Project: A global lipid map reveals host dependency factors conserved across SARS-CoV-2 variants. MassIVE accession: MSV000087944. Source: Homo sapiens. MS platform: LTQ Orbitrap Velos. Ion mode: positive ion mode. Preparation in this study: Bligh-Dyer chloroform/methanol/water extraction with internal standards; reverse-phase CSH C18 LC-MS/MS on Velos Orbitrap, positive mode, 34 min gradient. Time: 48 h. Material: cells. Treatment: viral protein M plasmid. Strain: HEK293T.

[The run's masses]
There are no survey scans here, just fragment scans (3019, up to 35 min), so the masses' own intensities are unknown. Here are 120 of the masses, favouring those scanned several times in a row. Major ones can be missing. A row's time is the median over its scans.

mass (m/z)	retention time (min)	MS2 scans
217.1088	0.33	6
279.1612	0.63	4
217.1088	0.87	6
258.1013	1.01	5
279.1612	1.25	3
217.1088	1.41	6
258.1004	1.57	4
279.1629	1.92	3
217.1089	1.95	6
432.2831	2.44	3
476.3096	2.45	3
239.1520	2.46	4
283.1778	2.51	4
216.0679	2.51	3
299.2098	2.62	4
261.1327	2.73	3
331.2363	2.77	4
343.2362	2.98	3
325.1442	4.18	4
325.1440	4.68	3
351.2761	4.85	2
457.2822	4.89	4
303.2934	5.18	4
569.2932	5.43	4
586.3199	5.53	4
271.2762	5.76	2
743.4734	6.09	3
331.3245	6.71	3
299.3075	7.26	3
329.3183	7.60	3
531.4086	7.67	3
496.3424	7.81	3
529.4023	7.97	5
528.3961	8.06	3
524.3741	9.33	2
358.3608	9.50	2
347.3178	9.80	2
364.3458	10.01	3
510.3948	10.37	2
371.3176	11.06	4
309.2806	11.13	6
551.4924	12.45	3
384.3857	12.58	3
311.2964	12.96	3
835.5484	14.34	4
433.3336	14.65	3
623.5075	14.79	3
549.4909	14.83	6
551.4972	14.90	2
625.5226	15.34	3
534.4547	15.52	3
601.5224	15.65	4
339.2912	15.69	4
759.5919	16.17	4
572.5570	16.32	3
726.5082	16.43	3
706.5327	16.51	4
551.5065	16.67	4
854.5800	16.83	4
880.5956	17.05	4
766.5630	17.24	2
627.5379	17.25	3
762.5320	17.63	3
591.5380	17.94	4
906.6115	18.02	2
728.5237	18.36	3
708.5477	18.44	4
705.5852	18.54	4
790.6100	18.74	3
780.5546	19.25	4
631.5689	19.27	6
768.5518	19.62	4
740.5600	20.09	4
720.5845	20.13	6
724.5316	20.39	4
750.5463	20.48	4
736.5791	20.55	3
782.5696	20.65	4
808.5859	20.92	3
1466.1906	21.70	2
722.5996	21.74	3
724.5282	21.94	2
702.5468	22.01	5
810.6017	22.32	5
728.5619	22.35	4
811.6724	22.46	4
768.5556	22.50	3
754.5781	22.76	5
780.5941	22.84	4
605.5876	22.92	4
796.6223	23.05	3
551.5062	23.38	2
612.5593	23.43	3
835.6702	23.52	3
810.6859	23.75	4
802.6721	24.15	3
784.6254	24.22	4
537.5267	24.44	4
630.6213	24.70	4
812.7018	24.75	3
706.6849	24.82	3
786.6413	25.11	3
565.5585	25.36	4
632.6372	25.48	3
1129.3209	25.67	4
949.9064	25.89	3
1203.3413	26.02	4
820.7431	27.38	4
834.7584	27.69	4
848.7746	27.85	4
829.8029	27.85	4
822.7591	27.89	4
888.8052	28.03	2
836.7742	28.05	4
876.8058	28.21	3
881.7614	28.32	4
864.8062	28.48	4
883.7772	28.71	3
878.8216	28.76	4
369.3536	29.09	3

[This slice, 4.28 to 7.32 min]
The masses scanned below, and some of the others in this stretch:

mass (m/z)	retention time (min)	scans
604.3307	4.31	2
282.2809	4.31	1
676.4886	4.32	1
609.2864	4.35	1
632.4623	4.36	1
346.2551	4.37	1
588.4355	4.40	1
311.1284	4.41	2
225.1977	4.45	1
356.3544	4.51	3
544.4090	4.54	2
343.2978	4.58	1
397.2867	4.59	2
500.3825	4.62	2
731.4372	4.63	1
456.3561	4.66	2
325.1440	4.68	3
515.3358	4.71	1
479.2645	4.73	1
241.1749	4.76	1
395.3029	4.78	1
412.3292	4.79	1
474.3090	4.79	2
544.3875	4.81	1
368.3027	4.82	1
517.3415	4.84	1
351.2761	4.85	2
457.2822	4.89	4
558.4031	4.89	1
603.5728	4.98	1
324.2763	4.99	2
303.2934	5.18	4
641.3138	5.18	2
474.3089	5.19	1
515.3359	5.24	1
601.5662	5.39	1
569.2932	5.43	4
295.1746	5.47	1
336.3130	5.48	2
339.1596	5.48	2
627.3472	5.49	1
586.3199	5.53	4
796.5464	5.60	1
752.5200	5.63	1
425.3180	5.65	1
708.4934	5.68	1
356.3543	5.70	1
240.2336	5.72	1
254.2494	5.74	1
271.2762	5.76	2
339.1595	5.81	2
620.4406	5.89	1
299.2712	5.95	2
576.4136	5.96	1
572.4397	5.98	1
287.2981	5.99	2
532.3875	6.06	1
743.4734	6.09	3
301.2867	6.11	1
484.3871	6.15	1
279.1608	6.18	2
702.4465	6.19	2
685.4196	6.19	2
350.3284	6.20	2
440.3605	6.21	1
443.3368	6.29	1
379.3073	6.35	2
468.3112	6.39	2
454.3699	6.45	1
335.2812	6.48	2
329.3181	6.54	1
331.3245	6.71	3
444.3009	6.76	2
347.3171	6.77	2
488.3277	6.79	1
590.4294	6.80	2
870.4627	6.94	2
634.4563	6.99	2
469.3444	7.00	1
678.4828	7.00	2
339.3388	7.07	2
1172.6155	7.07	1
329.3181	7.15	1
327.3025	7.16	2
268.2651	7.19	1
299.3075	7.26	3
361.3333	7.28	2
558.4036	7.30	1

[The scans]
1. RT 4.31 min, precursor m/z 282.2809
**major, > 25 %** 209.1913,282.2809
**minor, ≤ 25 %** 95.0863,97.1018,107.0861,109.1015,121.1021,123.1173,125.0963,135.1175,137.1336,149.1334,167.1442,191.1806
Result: Ion formula probably C18H36NO+. Confidence 0.57.
Assigned peaks: 95.0863 C7H11+; 97.1018 C7H13+; 107.0861 C8H11+; 109.1015 C8H13+; 121.1021 C9H13+; 123.1173 C9H15+; 125.0963 C8H13O+; 135.1175 C10H15+; 149.1334 C11H17+; 167.1442 C11H19O+; 209.1913 C14H25O+ (loss of C4H11N); 282.2809 precursor

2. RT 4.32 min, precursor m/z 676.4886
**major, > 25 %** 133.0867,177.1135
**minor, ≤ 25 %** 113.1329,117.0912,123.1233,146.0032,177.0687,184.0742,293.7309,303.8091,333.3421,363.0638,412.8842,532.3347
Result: Tentatively CCCCCCCCOCCOCCOCCOCCOCCOCCOCCOCCOCCOCCOCCOCCO (C32H66O13, [M+NH4]+). Confidence 0.60. Likely class: Organooxygen compounds.
Assigned peaks: 113.1329 C8H17+; 117.0912 C6H13O2+; 133.0867 C6H13O3+; 177.1135 C8H17O4+; 532.3347 C23H50NO12+
Ranked candidates for C32H66O13 [M+NH4]+: CCCCCCCCOCCOCCOCCOCCOCCOCCOCCOCCOCCOCCOCCOCCO (0.60); none of these (0.40)

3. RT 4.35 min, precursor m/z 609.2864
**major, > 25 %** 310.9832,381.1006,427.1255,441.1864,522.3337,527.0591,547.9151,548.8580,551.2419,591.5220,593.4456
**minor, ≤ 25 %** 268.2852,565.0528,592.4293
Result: The ion is C36H42NaO7+. Another ion of the same compound would help confirm this. Much of the strong signal is not assigned to this ion.

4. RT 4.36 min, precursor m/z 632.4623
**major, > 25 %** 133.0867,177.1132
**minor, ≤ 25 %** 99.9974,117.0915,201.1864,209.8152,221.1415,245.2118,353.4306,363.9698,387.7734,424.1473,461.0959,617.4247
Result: Tentatively CCCCCCCCOCCOCCOCCOCCOCCOCCOCCOCCOCCOCCOCCO (C30H62O12, [M+NH4]+). Confidence 0.65. Likely class: Organooxygen compounds.
Assigned peaks: 117.0915 C6H13O2+; 133.0867 C6H13O3+; 177.1132 C8H17O4+; 201.1864 C12H25O2+
Ranked candidates for C30H62O12 [M+NH4]+: CCCCCCCCOCCOCCOCCOCCOCCOCCOCCOCCOCCOCCOCCO (0.65); none of these (0.35)

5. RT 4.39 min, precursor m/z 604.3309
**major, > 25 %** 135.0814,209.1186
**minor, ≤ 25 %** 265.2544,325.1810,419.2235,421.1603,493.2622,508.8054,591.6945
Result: [M+NH4]+ of C36H42O7, probably CC(C)(c1ccc(O)cc1)c1ccc(OCC(O)COc2ccc(C(C)(C)c3ccc(OCC(O)CO)cc3)cc2)cc1. Confidence 0.75. Likely class: Benzene and substituted derivatives.
Assigned peaks: 135.0814 C9H11O+ from *C(C)(C)c1ccc(O)cc1; 209.1186 C12H17O3+ from *C(C)(C)c1ccc(OCC(O)CO)cc1; 325.1810 C21H25O3+; 419.2235 C27H31O4+; 493.2622 C30H37O6+
Ranked candidates for C36H42O7 [M+NH4]+: CC(C)(c1ccc(O)cc1)c1ccc(OCC(O)COc2ccc(C(C)(C)c3ccc(OCC(O)CO)cc3)cc2)cc1 (0.75); CC(C)(c1ccc(OCC(O)CO)cc1)c1ccc(Oc2ccc(C(C)(C)c3ccc(OCC(O)CO)cc3)cc2)cc1 (0.04); none of these (0.21)

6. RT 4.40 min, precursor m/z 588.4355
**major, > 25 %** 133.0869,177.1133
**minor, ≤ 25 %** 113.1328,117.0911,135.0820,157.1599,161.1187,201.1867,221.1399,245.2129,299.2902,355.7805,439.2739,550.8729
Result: Tentatively CCCCCCCCOCCOCCOCCOCCOCCOCCOCCOCCOCCOCCO (C28H58O11, [M+NH4]+). Confidence 0.59. Likely class: Organooxygen compounds.
Assigned peaks: 113.1328 C8H17+; 117.0911 C6H13O2+; 133.0869 C6H13O3+; 157.1599 C10H21O+; 161.1187 C8H17O3+; 177.1133 C8H17O4+; 201.1867 C12H25O2+
Ranked candidates for C28H58O11 [M+NH4]+: CCCCCCCCOCCOCCOCCOCCOCCOCCOCCOCCOCCOCCO (0.59); CCCCC(CC)COCCOCCOCCOCCOCCOCCOCCOCCOCCOCCO (0.05); none of these (0.36)

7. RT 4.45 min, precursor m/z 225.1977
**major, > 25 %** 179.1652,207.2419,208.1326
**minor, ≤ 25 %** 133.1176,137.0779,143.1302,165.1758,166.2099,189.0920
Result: Ion formula probably C13H25N2O+. A better scan would help confirm this. Much of the strong signal is not assigned to this ion.

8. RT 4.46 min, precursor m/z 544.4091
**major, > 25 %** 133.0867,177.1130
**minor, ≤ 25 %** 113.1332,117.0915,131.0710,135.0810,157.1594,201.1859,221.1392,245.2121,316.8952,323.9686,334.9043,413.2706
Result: Tentatively CCCCCCCCOCCOCCOCCOCCOCCOCCOCCOCCOCCO (C26H54O10, [M+NH4]+). Confidence 0.53.
Assigned peaks: 113.1332 C8H17+; 117.0915 C6H13O2+; 131.0710 C6H11O3+; 133.0867 C6H13O3+; 135.0810 C9H11O+; 157.1594 C10H21O+; 177.1130 C8H17O4+; 201.1859 C12H25O2+; 221.1392 C10H21O5+; 245.2121 C14H29O3+
Ranked candidates for C26H54O10 [M+NH4]+: CCCCCCCCOCCOCCOCCOCCOCCOCCOCCOCCOCCO (0.53); CCCCC(CC)COCCOCCOCCOCCOCCOCCOCCOCCOCCO (0.06); none of these (0.41)

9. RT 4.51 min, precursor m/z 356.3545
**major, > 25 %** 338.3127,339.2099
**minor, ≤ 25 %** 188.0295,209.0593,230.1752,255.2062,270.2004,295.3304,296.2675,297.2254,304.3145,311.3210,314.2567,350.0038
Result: Ion formula probably C22H46NO2+. Much of the strong signal is not assigned to this ion.

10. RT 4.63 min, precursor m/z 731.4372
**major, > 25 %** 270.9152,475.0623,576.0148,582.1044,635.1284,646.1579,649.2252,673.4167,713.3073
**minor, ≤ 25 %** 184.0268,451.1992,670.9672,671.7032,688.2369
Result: Ion formula probably C36H63N2O13+. Another ion of the same compound would help confirm this. Much of the strong signal is not assigned to this ion.

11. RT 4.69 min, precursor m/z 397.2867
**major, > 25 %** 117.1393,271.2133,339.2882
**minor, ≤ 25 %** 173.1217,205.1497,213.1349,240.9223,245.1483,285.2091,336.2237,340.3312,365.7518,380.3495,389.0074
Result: Ion formula probably C25H37N2O2+.

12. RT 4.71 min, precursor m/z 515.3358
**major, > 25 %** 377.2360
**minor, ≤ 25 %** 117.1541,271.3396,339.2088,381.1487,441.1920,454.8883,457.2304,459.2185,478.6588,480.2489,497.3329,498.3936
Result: Ion formula probably C26H47N2O8+. Another ion of the same compound would help confirm this. Much of the strong signal is not assigned to this ion.

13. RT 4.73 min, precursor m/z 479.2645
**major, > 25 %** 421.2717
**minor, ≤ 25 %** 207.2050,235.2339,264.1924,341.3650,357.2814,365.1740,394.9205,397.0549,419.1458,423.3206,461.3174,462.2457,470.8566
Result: The ion is C24H40NaO8+. Another ion of the same compound would help confirm this. Much of the strong signal is not assigned to this ion.

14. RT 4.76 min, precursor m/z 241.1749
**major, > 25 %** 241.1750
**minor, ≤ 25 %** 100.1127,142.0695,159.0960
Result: [M+H]+ of C13H24N2S, probably N,N'-Dicyclohexylthiourea, S=C(NC1CCCCC1)NC1CCCCC1. Confidence 0.83. Likely class: Thioureas.
Assigned peaks: 100.1127 C6H14N+ from *NC1CCCCC1; 159.0960 C7H15N2S+ from *NC(=S)NC1CCCCC1; 241.1750 precursor
Ranked candidates for C13H24N2S [M+H]+: N,N'-Dicyclohexylthiourea, S=C(NC1CCCCC1)NC1CCCCC1 (0.83); none of these (0.17)

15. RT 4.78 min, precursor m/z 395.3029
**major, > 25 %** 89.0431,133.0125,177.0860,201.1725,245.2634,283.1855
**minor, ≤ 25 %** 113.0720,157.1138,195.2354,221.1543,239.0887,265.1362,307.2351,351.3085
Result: Ion formula probably C20H43O7+. A better scan would help confirm this. Much of the strong signal is not assigned to this ion.

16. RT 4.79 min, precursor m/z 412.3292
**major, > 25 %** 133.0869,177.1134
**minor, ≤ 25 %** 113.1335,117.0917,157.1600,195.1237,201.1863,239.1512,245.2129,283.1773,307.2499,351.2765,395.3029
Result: Tentatively CCCCCCCCOCCOCCOCCOCCOCCOCCO (C20H42O7, [M+NH4]+). Confidence 0.54. Likely class: Organooxygen compounds.
Assigned peaks: 113.1335 C8H17+; 117.0917 C6H13O2+; 133.0869 C6H13O3+; 157.1600 C10H21O+; 177.1134 C8H17O4+; 195.1237 C8H19O5+; 201.1863 C12H25O2+; 239.1512 C10H23O6+; 283.1773 C12H27O7+; 395.3029 C20H43O7+ (loss of NH3)
Ranked candidates for C20H42O7 [M+NH4]+: CCCCCCCCOCCOCCOCCOCCOCCOCCO (0.54); none of these (0.46)

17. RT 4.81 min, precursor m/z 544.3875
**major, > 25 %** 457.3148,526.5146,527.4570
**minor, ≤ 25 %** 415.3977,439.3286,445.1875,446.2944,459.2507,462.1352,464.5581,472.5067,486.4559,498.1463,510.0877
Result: Ion formula probably C29H54NO8+. A better scan would help confirm this. Much of the strong signal is not assigned to this ion.

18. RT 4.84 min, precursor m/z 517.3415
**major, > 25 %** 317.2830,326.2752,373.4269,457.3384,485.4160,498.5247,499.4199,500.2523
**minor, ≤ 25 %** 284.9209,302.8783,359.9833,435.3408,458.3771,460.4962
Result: Ion formula probably C28H45N4O5+. A better scan would help confirm this. Much of the strong signal is not assigned to this ion.

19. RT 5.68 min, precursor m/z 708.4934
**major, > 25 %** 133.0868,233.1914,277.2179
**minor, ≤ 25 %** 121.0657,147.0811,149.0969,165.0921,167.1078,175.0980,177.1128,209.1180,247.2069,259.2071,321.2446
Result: Likely formula C36H66O12 ([M+NH4]+, ion C36H70NO12+). Confidence 0.89.
Assigned peaks: 121.0657 C8H9O+; 133.0868 C6H13O3+; 147.0811 C10H11O+; 149.0969 C10H13O+; 165.0921 C10H13O2+; 167.1078 C10H15O2+; 175.0980 C8H15O4+; 177.1128 C8H17O4+; 209.1180 C12H17O3+; 233.1914 C16H25O+; 247.2069 C17H27O+; 259.2071 C18H27O+; 277.2179 C18H29O2+; 321.2446 C20H33O3+
Ranked candidates for C36H66O12 [M+NH4]+: Octoxynol-11, CC(C)(C)CC(C)(C)c1ccc(OCCOCCOCCOCCOCCOCCOCCOCCOCCOCCOCCO)cc1 (0.44); CCCCCCCCc1ccc(OCCOCCOCCOCCOCCOCCOCCOCCOCCOCCOCCO)cc1 (0.20); none of these (0.36)

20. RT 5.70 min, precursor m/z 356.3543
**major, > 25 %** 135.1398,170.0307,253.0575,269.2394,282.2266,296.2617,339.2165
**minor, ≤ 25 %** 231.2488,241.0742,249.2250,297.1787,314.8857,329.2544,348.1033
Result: Ion formula probably C22H46NO2+. Much of the strong signal is not assigned to this ion.

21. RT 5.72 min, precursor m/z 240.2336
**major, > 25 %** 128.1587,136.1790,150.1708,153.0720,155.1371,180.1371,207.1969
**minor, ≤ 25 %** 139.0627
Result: Ion formula probably C15H30NO+. A better scan would help confirm this. Much of the strong signal is not assigned to this ion.

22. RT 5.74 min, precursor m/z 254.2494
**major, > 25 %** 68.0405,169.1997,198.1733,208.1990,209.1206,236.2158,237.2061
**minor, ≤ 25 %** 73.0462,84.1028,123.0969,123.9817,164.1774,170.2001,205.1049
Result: Ion formula probably C16H32NO+. A better scan would help confirm this. Much of the strong signal is not assigned to this ion.

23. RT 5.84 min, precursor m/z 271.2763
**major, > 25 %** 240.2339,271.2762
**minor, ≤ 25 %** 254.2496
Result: [M+H]+ of C16H34N2O; a weak lead is N-[3-(methylamino)propyl]dodecanamide, CCCCCCCCCCCC(=O)NCCCNC or something close to it. Confidence 0.67.
Assigned peaks: 240.2339 C15H30NO+ (loss of CH5N); 254.2496 C16H32NO+ (loss of NH3); 271.2762 precursor

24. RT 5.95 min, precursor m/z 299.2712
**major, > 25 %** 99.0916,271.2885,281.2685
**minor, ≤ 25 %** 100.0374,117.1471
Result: Ion formula probably C17H35N2O2+. Much of the strong signal is not assigned to this ion.

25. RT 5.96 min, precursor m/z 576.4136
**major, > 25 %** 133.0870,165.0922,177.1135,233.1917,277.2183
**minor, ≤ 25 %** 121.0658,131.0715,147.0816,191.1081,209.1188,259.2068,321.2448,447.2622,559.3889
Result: Tentatively Anapoe-X-114, CC(C)(C)CC(C)(C)c1ccc(OCCOCCOCCOCCOCCOCCOCCOCCO)cc1 (C30H54O9, [M+NH4]+). Confidence 0.61. Likely class: Benzene and substituted derivatives.
Assigned peaks: 121.0658 C8H9O+; 131.0715 C6H11O3+; 133.0870 C6H13O3+; 147.0816 C10H11O+; 165.0922 C10H13O2+; 177.1135 C8H17O4+; 191.1081 C12H15O2+; 209.1188 C12H17O3+; 233.1917 C16H25O+; 259.2068 C18H27O+; 277.2183 C18H29O2+; 447.2622 C22H39O9+; 559.3889 C30H55O9+ (loss of NH3)
Ranked candidates for C30H54O9 [M+NH4]+: Anapoe-X-114, CC(C)(C)CC(C)(C)c1ccc(OCCOCCOCCOCCOCCOCCOCCOCCO)cc1 (0.61); none of these (0.39)

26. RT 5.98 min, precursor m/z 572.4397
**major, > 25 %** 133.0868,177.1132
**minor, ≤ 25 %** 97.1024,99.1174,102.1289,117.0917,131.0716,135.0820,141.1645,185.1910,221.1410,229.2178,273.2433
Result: [M+NH4]+ of C28H58O10; a weak lead is CCCCCCCCCCOCCOCCOCCOCCOCCOCCOCCOCCOCCO or something close to it. Confidence 0.50. Likely class: Organooxygen compounds.
Assigned peaks: 99.1174 C7H15+; 117.0917 C6H13O2+; 133.0868 C6H13O3+; 141.1645 C10H21+; 177.1132 C8H17O4+; 185.1910 C12H25O+; 229.2178 C14H29O2+

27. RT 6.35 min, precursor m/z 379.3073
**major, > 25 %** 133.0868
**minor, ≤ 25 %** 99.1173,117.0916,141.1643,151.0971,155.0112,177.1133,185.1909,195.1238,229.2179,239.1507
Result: [M+H]+ of C20H42O6; a weak lead is 2-[2-[2-[2-(2-decoxyethoxy)ethoxy]ethoxy]ethoxy]ethanol, CCCCCCCCCCOCCOCCOCCOCCOCCO or something close to it. Confidence 0.59. Likely class: Organooxygen compounds.
Assigned peaks: 99.1173 C7H15+; 133.0868 C6H13O3+; 151.0971 C6H15O4+; 177.1133 C8H17O4+; 195.1238 C8H19O5+; 239.1507 C10H23O6+

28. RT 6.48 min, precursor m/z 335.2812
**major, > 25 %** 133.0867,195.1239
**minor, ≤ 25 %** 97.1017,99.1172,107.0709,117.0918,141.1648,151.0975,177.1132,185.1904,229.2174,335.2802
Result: [M+H]+ of C18H38O5; a weak lead is 2-[2-[2-(2-decoxyethoxy)ethoxy]ethoxy]ethanol, CCCCCCCCCCOCCOCCOCCOCCO or something close to it. Confidence 0.63.
Assigned peaks: 107.0709 C4H11O3+; 141.1648 C10H21+; 151.0975 C6H15O4+; 195.1239 C8H19O5+; 335.2802 precursor

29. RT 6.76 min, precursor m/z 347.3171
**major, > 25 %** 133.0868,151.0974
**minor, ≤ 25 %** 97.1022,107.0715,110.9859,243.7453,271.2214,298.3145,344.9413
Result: [M+H]+ of C20H42O4; a weak lead is 2-[2-(2-tetradecoxyethoxy)ethoxy]ethanol, CCCCCCCCCCCCCCOCCOCCOCCO or something close to it. Confidence 0.52. Likely class: Organooxygen compounds.
Assigned peaks: 97.1022 C7H13+; 107.0715 C4H11O3+; 151.0974 C6H15O4+
Ranked candidates for C20H42O4 [M+H]+: 2-[2-(2-tetradecoxyethoxy)ethoxy]ethanol, CCCCCCCCCCCCCCOCCOCCOCCO (0.41); none of these (0.59)

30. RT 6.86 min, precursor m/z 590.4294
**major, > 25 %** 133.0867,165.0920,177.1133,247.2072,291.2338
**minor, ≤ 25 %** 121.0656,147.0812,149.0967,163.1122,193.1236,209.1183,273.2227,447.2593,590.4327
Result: [M+NH4]+ of C31H56O9; a weak lead is CCCCCCCCCc1ccc(OCCOCCOCCOCCOCCOCCOCCOCCO)cc1 or something close to it. Confidence 0.52.
Assigned peaks: 121.0656 C8H9O+; 147.0812 C10H11O+; 149.0967 C10H13O+; 163.1122 C11H15O+; 165.0920 C10H13O2+; 193.1236 C12H17O2+; 209.1183 C12H17O3+; 247.2072 C17H27O+; 273.2227 C19H29O+; 291.2338 C19H31O2+; 590.4327 precursor
Ranked candidates for C31H56O9 [M+NH4]+: CCCCCCCCCc1ccc(OCCOCCOCCOCCOCCOCCOCCOCCO)cc1 (0.32); CCCCCCC(C)(C)c1ccc(OCCOCCOCCOCCOCCOCCOCCOCCO)cc1 (0.06); CCC(C)CCC(CC)c1ccc(OCCOCCOCCOCCOCCOCCOCCOCCO)cc1 (0.04); CCCCC(CCCC)c1ccc(OCCOCCOCCOCCOCCOCCOCCOCCO)cc1 (0.04); CCCCCC(C)(CC)c1ccc(OCCOCCOCCOCCOCCOCCOCCOCCO)cc1 (0.03); none of these (0.51)

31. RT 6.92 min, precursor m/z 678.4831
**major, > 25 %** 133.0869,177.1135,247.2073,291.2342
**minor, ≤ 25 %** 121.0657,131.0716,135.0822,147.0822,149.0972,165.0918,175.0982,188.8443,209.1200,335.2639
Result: [M+NH4]+ of C35H64O11; a weak lead is CCCCCCCCCc1ccc(OCCOCCOCCOCCOCCOCCOCCOCCOCCOCCO)cc1 or something close to it. Confidence 0.52.
Assigned peaks: 121.0657 C8H9O+; 131.0716 C6H11O3+; 133.0869 C6H13O3+; 147.0822 C10H11O+; 149.0972 C10H13O+; 165.0918 C10H13O2+; 175.0982 C8H15O4+; 177.1135 C8H17O4+; 247.2073 C17H27O+; 291.2342 C19H31O2+
Ranked candidates for C35H64O11 [M+NH4]+: CCCCCCCCCc1ccc(OCCOCCOCCOCCOCCOCCOCCOCCOCCOCCO)cc1 (0.34); CC(C)CC(C)CC(C)c1ccc(OCCOCCOCCOCCOCCOCCOCCOCCOCCOCCO)cc1 (0.06); CCC(C)CCC(CC)c1ccc(OCCOCCOCCOCCOCCOCCOCCOCCOCCOCCO)cc1 (0.06); CCCCCCC(C)(C)c1ccc(OCCOCCOCCOCCOCCOCCOCCOCCOCCOCCO)cc1 (0.04); CC(C)CCCCCCc1ccc(OCCOCCOCCOCCOCCOCCOCCOCCOCCOCCO)cc1 (0.03); none of these (0.47)

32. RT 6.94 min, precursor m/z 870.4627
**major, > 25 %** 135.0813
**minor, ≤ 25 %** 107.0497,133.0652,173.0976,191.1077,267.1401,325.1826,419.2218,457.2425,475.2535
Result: Likely formula C54H60O9 ([M+NH4]+, ion C54H64NO9+). Confidence 0.83.
Assigned peaks: 107.0497 C7H7O+; 135.0813 C9H11O+; 173.0976 C12H13O+; 191.1077 C12H15O2+; 267.1401 C18H19O2+; 325.1826 C21H25O3+
Ranked candidates for C54H60O9 [M+NH4]+: CC(C)(c1ccc(O)cc1)c1ccc(OCC(O)COc2ccc(C(C)(C)c3ccc(OCC(O)COc4ccc(C(C)(C)c5ccc(OCC6CO6)cc5)cc4)cc3)cc2)cc1 (in silico) (0.20); CC1(C)c2ccc(cc2)OCC(O)COc2ccc(cc2)C(C)(C)c2ccc(cc2)OCC(O)COc2ccc(cc2)C(C)(C)c2ccc(cc2)OCC(O)COc2ccc1cc2 (0.04); none of these (0.76)

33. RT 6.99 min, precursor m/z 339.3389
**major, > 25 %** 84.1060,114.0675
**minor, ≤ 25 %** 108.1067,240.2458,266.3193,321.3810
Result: Ion formula probably C21H43N2O+. A better scan would help confirm this. Much of the strong signal is not assigned to this ion.

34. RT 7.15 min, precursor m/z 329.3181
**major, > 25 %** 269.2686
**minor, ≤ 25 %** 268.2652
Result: The ion is C19H41N2O2+. A better scan would help confirm this. Much of the strong signal is not assigned to this ion.

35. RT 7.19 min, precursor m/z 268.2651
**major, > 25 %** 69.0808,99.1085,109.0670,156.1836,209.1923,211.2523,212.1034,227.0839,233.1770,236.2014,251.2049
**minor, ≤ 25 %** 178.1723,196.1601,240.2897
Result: Ion formula probably C17H34NO+. A better scan would help confirm this. Much of the strong signal is not assigned to this ion.

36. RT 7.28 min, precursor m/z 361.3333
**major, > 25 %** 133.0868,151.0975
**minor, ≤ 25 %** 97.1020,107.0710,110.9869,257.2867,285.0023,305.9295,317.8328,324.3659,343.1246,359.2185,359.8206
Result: [M+H]+ of C21H44O4; a weak lead is 2-[2-(2-pentadecoxyethoxy)ethoxy]ethanol, CCCCCCCCCCCCCCCOCCOCCOCCO or something close to it. Confidence 0.52. Likely class: Organooxygen compounds.
Assigned peaks: 97.1020 C7H13+; 107.0710 C4H11O3+; 151.0975 C6H15O4+
Ranked candidates for C21H44O4 [M+H]+: 2-[2-(2-pentadecoxyethoxy)ethoxy]ethanol, CCCCCCCCCCCCCCCOCCOCCOCCO (0.40); none of these (0.60)

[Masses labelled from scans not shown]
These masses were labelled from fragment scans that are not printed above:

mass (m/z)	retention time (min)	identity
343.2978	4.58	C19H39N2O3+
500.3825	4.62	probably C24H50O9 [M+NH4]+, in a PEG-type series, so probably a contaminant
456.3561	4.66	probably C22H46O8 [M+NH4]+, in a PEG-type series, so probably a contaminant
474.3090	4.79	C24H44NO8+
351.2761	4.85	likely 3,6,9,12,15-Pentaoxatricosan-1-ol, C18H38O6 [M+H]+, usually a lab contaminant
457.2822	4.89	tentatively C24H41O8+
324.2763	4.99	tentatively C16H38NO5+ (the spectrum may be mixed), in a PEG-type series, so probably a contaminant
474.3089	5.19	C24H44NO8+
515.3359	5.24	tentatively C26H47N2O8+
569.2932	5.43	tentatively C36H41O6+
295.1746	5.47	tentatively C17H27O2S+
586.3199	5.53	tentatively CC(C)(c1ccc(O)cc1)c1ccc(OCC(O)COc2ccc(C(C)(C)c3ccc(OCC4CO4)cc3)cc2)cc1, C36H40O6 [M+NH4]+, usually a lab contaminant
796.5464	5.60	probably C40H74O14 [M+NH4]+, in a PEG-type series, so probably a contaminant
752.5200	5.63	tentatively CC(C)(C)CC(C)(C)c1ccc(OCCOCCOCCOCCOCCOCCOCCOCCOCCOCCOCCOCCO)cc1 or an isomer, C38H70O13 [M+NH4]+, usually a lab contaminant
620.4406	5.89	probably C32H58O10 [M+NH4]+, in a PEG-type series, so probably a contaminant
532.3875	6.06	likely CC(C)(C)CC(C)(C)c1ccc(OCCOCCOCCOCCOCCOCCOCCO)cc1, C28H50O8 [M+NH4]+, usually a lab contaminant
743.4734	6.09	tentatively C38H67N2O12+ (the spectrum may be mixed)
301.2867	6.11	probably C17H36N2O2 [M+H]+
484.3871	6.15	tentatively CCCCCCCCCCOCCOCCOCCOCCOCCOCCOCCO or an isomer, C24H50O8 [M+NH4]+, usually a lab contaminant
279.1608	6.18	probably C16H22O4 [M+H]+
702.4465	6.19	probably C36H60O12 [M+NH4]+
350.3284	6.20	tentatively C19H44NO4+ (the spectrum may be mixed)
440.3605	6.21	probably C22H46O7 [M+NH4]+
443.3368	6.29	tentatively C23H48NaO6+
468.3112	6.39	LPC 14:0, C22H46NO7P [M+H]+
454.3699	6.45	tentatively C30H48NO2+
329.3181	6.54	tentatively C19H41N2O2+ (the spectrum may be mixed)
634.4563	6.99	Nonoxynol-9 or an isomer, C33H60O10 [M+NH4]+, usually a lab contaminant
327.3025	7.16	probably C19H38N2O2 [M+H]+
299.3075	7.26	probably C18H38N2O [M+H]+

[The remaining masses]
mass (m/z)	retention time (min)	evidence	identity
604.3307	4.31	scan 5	likely CC(C)(c1ccc(O)cc1)c1ccc(OCC(O)COc2ccc(C(C)(C)c3ccc(OCC(O)CO)cc3)cc2)cc1, C36H42O7 [M+NH4]+, usually a lab contaminant
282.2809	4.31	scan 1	tentatively C18H36NO+
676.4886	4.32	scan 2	tentatively CCCCCCCCOCCOCCOCCOCCOCCOCCOCCOCCOCCOCCOCCOCCO, C32H66O13 [M+NH4]+, usually a lab contaminant
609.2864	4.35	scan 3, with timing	probably [M+Na]+ of the molecule that gives 604.3307 (C36H42O7), usually a lab contaminant
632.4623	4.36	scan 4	tentatively CCCCCCCCOCCOCCOCCOCCOCCOCCOCCOCCOCCOCCOCCO, C30H62O12 [M+NH4]+, usually a lab contaminant
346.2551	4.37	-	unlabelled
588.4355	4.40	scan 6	tentatively CCCCCCCCOCCOCCOCCOCCOCCOCCOCCOCCOCCOCCO, C28H58O11 [M+NH4]+, usually a lab contaminant
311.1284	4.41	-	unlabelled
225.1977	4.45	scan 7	tentatively C13H25N2O+ (the spectrum may be mixed)
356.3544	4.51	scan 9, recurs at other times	tentatively C22H46NO2+ (the spectrum may be mixed) (perhaps background, or a peak's tail)
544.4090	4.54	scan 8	tentatively CCCCCCCCOCCOCCOCCOCCOCCOCCOCCOCCOCCO, C26H54O10 [M+NH4]+, usually a lab contaminant
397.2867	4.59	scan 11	tentatively C25H37N2O2+
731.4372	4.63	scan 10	tentatively C36H63N2O13+ (the spectrum may be mixed)
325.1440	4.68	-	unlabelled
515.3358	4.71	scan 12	tentatively C26H47N2O8+ (the spectrum may be mixed)
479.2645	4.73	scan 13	probably C24H40NaO8+ (the spectrum may be mixed)
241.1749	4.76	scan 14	likely N,N'-Dicyclohexylthiourea, C13H24N2S [M+H]+, usually a lab contaminant
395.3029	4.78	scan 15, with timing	probably [M+H]+ of the molecule that gives 412.3292 (tentatively CCCCCCCCOCCOCCOCCOCCOCCOCCO), usually a lab contaminant
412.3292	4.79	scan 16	tentatively CCCCCCCCOCCOCCOCCOCCOCCOCCO, C20H42O7 [M+NH4]+, usually a lab contaminant
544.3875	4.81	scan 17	tentatively C29H54NO8+ (the spectrum may be mixed)
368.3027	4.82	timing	probably [M+NH4]+ of the molecule that gives 351.2761 (likely 3,6,9,12,15-Pentaoxatricosan-1-ol), usually a lab contaminant
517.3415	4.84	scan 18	tentatively C28H45N4O5+ (the spectrum may be mixed)
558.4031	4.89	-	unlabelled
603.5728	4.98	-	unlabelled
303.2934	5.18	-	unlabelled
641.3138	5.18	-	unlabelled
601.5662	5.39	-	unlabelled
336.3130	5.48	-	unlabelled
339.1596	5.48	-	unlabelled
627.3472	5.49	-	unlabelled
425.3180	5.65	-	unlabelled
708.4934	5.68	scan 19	probably C36H66O12 [M+NH4]+, in a PEG-type series, so probably a contaminant
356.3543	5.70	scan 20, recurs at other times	tentatively C22H46NO2+ (the spectrum may be mixed) (perhaps background, or a peak's tail)
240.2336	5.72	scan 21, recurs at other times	tentatively C15H30NO+ (the spectrum may be mixed) (perhaps background, or a peak's tail)
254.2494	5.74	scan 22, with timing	probably [M+H-NH3]+ of the molecule that gives 271.2762 (tentatively N-[3-(methylamino)propyl]dodecanamide or an isomer), usually a lab contaminant
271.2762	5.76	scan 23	tentatively N-[3-(methylamino)propyl]dodecanamide or an isomer, C16H34N2O [M+H]+, usually a lab contaminant
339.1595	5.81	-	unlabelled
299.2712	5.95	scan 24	tentatively C17H35N2O2+ (the spectrum may be mixed)
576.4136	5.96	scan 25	tentatively Anapoe-X-114, C30H54O9 [M+NH4]+, usually a lab contaminant
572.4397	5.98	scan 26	tentatively CCCCCCCCCCOCCOCCOCCOCCOCCOCCOCCOCCOCCO or an isomer, C28H58O10 [M+NH4]+, usually a lab contaminant
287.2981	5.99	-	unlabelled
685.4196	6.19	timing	probably [M+H]+ of the molecule that gives 702.4465 (C36H60O12)
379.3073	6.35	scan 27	tentatively 2-[2-[2-[2-(2-decoxyethoxy)ethoxy]ethoxy]ethoxy]ethanol or an isomer, C20H42O6 [M+H]+, usually a lab contaminant
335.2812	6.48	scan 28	tentatively 2-[2-[2-(2-decoxyethoxy)ethoxy]ethoxy]ethanol or an isomer, C18H38O5 [M+H]+, usually a lab contaminant
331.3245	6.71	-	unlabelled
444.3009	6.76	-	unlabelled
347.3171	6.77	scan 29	tentatively 2-[2-(2-tetradecoxyethoxy)ethoxy]ethanol or an isomer, C20H42O4 [M+H]+, usually a lab contaminant
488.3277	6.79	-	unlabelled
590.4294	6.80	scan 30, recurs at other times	tentatively CCCCCCCCCc1ccc(OCCOCCOCCOCCOCCOCCOCCOCCO)cc1 or an isomer, C31H56O9 [M+NH4]+, usually a lab contaminant (perhaps background, or a peak's tail)
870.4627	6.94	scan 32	probably C54H60O9 [M+NH4]+
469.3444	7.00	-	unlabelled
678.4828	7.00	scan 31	tentatively CCCCCCCCCc1ccc(OCCOCCOCCOCCOCCOCCOCCOCCOCCOCCO)cc1 or an isomer, C35H64O11 [M+NH4]+, usually a lab contaminant
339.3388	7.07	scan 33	tentatively C21H43N2O+ (the spectrum may be mixed)
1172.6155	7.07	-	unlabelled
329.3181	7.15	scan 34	probably C19H41N2O2+ (the spectrum may be mixed)
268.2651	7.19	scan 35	tentatively C17H34NO+ (the spectrum may be mixed)
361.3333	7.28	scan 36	tentatively 2-[2-(2-pentadecoxyethoxy)ethoxy]ethanol or an isomer, C21H44O4 [M+H]+, usually a lab contaminant
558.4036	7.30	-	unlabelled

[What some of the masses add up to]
- At 4.31 min, 2 masses probably come from one molecule, likely CC(C)(c1ccc(O)cc1)c1ccc(OCC(O)COc2ccc(C(C)(C)c3ccc(OCC(O)CO)cc3)cc2)cc1 (C36H42O7), usually a lab contaminant: 604.3307 [M+NH4]+ and 609.2864 [M+Na]+.
- At 4.79 min, 2 masses probably come from one molecule, tentatively CCCCCCCCOCCOCCOCCOCCOCCOCCO (C20H42O7), usually a lab contaminant: 412.3292 [M+NH4]+ and 395.3029 [M+H]+.
- At 4.85 min, 2 masses probably come from one molecule, likely 3,6,9,12,15-Pentaoxatricosan-1-ol (C18H38O6), usually a lab contaminant: 351.2761 [M+H]+ and 368.3027 [M+NH4]+.
- At 5.76 min, 2 masses probably come from one molecule, tentatively N-[3-(methylamino)propyl]dodecanamide or an isomer (C16H34N2O), usually a lab contaminant: 271.2762 [M+H]+ and 254.2494 [M+H-NH3]+.
- At 6.19 min, 2 masses probably come from one molecule, C36H60O12: 702.4465 [M+NH4]+ and 685.4196 [M+H]+.